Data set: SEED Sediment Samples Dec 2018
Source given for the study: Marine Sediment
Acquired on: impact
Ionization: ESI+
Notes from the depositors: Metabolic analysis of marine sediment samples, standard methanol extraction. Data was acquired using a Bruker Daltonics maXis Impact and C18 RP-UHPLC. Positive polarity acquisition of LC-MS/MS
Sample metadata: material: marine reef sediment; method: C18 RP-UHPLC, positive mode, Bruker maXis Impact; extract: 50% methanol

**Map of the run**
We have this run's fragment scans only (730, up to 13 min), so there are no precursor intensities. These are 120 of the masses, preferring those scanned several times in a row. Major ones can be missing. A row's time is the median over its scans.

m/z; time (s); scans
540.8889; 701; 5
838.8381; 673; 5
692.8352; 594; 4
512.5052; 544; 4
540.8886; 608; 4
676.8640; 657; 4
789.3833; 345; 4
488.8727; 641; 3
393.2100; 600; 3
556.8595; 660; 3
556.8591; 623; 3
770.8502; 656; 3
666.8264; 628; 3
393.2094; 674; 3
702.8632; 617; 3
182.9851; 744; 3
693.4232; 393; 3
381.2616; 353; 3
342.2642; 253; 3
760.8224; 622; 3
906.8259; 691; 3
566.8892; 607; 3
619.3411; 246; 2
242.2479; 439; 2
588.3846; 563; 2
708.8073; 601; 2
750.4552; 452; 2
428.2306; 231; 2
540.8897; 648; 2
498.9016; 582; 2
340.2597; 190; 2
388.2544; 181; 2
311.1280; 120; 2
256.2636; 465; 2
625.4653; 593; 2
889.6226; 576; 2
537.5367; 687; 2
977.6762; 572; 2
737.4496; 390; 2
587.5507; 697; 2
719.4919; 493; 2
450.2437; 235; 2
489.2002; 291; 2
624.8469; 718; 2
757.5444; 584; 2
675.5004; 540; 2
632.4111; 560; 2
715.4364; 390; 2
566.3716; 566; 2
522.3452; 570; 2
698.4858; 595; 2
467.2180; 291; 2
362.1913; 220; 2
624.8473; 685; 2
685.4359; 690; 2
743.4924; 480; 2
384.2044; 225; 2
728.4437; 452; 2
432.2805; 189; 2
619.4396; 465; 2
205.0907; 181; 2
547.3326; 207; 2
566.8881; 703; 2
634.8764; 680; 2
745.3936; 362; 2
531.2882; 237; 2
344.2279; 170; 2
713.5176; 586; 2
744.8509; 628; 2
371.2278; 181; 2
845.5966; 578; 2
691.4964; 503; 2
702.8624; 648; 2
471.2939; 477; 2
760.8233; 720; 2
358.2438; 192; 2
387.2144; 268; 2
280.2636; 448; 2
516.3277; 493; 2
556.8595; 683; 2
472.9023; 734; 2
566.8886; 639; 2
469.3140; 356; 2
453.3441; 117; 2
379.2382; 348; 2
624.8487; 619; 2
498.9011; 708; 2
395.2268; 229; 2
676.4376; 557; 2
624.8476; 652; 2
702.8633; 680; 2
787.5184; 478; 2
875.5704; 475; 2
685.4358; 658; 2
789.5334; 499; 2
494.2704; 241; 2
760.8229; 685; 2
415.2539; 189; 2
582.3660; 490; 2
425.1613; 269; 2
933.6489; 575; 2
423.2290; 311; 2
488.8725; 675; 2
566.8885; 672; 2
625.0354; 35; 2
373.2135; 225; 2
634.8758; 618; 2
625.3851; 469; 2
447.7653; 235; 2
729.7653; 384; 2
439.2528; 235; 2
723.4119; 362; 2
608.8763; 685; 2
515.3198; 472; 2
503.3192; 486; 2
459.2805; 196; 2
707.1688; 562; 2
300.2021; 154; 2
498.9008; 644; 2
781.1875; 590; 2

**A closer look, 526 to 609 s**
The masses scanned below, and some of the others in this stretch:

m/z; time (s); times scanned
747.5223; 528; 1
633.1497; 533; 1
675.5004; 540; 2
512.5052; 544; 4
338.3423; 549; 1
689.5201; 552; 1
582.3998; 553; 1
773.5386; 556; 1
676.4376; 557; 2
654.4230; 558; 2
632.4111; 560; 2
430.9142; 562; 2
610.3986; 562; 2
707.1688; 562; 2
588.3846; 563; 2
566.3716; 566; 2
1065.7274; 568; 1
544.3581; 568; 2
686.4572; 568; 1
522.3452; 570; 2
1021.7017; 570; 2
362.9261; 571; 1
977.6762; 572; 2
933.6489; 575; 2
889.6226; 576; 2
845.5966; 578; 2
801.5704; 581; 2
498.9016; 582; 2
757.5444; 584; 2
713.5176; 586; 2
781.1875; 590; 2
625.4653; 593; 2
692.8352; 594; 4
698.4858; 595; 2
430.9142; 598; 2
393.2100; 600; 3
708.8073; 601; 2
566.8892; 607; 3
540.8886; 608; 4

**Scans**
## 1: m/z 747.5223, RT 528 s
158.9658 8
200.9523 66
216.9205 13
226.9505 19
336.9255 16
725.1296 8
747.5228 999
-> Ion formula probably C38H76NaO12+. This scan alone may not settle the call.

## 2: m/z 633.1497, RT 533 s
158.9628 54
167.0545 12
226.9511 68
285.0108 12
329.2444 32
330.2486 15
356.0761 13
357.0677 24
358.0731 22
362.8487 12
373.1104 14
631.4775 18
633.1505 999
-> Ion formula probably C33H31Cl2N4O3S+. This scan alone may not settle the call.
Chance of each structure for C33H30Cl2N4O3S [M+H]+: Cc1cc(C)c(C2C(C#N)=C(N)N(c3ccc(Cl)c([N+](=O)[O-])c3)C3=C2C(=O)CC(C)(C)C3)cc1CSc1ccc(Cl)cc1, p=8%; Cc1cc(CSc2ccc(Cl)cc2)c(C)c(C2C(C#N)=C(N)N(c3cc([N+](=O)[O-])ccc3Cl)C3=C2C(=O)CC(C)(C)C3)c1, p=4%; Cc1cc(C)c(C2C(C#N)=C(N)N(c3cc([N+](=O)[O-])ccc3Cl)C3=C2C(=O)CC(C)(C)C3)cc1CSc1ccc(Cl)cc1, p=4%; Cc1cc(C)c(C2C(C#N)=C(N)N(c3ccc(Cl)cc3[N+](=O)[O-])C3=C2C(=O)CC(C)(C)C3)cc1CSc1ccc(Cl)cc1, p=3%; Cc1cc(CSc2ccc(Cl)cc2)c(C)c(C2C(C#N)=C(N)N(c3ccc(Cl)c([N+](=O)[O-])c3)C3=C2C(=O)CC(C)(C)C3)c1, p=3%; something else, p=78%
Assigned peaks: 633.1505 precursor; 358.0731 C21H13ClN3O+; 356.0761 C18H22Cl2OS+•

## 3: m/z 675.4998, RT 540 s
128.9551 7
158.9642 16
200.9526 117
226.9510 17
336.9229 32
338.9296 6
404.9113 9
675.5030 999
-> Reads as inorganic or metal-containing ion.

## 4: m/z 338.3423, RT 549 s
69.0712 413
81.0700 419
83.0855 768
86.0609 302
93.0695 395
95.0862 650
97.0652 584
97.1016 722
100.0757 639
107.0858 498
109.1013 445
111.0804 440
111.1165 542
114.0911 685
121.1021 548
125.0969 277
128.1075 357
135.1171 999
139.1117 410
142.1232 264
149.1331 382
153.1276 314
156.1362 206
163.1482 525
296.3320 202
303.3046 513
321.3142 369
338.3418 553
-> Ion C22H44NO+, likely [M+H]+ of C22H43NO; structure open. Likely class: Fatty Acyls.
Assigned peaks: 338.3418 precursor; 321.3142 C22H41O+ (NH3 lost); 303.3046 C22H39+ (H2O + NH3 lost); 163.1482 C12H19+; 153.1276 C10H17O+ (C12H27N lost); 149.1331 C11H17+; 142.1232 C8H16NO+ (C14H28 lost); 139.1117 C9H15O+ (C13H29N lost); 135.1171 C10H15+; 128.1075 C7H14NO+; 125.0969 C8H13O+; 114.0911 C6H12NO+; 111.1165 C8H15+; 111.0804 C7H11O+; 109.1013 C8H13+; 107.0858 C8H11+; 100.0757 C5H10NO+; 97.1016 C7H13+; 97.0652 C6H9O+; 95.0862 C7H11+; 93.0695 C7H9+; 86.0609 C4H8NO+; 83.0855 C6H11+; 81.0700 C6H9+

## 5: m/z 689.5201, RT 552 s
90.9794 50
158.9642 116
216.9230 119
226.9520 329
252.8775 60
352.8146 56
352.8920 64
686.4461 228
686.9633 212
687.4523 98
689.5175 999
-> Reads as inorganic or metal-containing ion.

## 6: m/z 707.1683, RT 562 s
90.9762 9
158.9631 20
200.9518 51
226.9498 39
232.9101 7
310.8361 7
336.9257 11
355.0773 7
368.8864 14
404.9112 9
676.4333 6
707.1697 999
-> Reads as siloxane background ion. This scan alone may not settle the call.

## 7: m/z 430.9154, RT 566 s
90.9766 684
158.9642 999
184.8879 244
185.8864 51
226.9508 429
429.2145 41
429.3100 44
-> Reads as salt cluster ion.

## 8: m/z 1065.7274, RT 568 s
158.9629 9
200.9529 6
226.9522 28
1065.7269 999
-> Ion formula probably C56H105O18+. This ion alone may not settle the call.

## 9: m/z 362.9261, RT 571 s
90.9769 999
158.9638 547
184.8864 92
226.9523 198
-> Reads as salt cluster ion.

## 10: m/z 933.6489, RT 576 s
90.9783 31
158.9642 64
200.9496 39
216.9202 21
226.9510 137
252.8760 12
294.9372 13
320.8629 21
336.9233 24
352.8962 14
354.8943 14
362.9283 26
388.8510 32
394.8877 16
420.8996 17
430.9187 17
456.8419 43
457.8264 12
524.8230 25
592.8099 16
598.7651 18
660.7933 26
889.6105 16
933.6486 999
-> Ion formula probably C48H94NaO15+. This ion alone may not settle the call.

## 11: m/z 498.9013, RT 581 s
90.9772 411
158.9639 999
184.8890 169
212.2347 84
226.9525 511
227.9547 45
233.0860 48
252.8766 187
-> Reads as salt cluster ion.

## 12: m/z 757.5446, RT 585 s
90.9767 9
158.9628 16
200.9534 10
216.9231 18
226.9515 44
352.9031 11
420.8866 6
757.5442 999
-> Ion formula probably C40H78NaO11+. This ion alone may not settle the call.

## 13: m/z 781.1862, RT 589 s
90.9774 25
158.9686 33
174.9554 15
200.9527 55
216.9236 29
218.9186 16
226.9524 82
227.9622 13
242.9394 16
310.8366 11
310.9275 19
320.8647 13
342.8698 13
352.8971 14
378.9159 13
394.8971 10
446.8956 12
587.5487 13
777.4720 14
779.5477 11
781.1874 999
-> Reads as siloxane background ion. This scan alone may not settle the call.

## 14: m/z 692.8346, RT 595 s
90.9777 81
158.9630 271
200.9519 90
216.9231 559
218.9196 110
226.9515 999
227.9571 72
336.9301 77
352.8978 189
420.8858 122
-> Reads as inorganic or metal-containing ion.

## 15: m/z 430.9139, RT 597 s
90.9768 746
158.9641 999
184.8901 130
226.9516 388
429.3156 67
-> Reads as salt cluster ion.

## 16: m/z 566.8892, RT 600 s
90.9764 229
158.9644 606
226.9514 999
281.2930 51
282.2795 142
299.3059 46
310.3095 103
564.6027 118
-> Reads as salt cluster ion.

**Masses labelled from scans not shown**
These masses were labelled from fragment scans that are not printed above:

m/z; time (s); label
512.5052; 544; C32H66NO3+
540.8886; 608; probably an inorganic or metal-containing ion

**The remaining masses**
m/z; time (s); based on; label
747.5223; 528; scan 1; tentatively C38H76NaO12+
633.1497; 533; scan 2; tentatively C33H31Cl2N4O3S+
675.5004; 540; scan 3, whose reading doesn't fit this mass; no label
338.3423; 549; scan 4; probably C22H43NO [M+H]+
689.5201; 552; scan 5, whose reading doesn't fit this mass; no label
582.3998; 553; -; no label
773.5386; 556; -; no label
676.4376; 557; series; likely a PEG-type polymer or detergent, one of a series 44.026 Da apart in neutral mass
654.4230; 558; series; likely a PEG-type polymer or detergent, one of a series 44.026 Da apart in neutral mass
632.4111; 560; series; likely a PEG-type polymer or detergent, one of a series 44.026 Da apart in neutral mass
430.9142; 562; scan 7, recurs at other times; probably a salt cluster ion (perhaps background, or a peak's tail)
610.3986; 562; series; likely a PEG-type polymer or detergent, one of a series 44.026 Da apart in neutral mass
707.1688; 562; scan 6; probably a siloxane background ion
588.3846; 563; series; likely a PEG-type polymer or detergent, one of a series 44.026 Da apart in neutral mass
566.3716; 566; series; likely a PEG-type polymer or detergent, one of a series 44.026 Da apart in neutral mass
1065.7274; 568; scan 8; tentatively C56H105O18+, in a PEG-type series, so probably a contaminant
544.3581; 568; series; likely a PEG-type polymer or detergent, one of a series 44.026 Da apart in neutral mass
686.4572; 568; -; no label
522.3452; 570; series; likely a PEG-type polymer or detergent, one of a series 44.026 Da apart in neutral mass
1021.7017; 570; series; likely a PEG-type polymer or detergent, one of a series 44.026 Da apart in neutral mass
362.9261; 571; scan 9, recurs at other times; probably a salt cluster ion (perhaps background, or a peak's tail)
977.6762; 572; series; likely a PEG-type polymer or detergent, one of a series 44.026 Da apart in neutral mass
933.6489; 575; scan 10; tentatively C48H94NaO15+, in a PEG-type series, so probably a contaminant
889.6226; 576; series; likely a PEG-type polymer or detergent, one of a series 44.026 Da apart in neutral mass
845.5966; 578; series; likely a PEG-type polymer or detergent, one of a series 44.026 Da apart in neutral mass
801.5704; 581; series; likely a PEG-type polymer or detergent, one of a series 44.026 Da apart in neutral mass
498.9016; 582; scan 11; probably a salt cluster ion
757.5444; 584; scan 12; tentatively C40H78NaO11+, in a PEG-type series, so probably a contaminant
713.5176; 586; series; likely a PEG-type polymer or detergent, one of a series 44.026 Da apart in neutral mass
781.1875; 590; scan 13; probably a siloxane background ion
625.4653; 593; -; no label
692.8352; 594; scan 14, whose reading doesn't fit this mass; no label
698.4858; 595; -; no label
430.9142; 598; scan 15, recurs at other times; probably a salt cluster ion (perhaps background, or a peak's tail)
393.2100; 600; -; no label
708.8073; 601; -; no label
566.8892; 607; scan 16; probably a salt cluster ion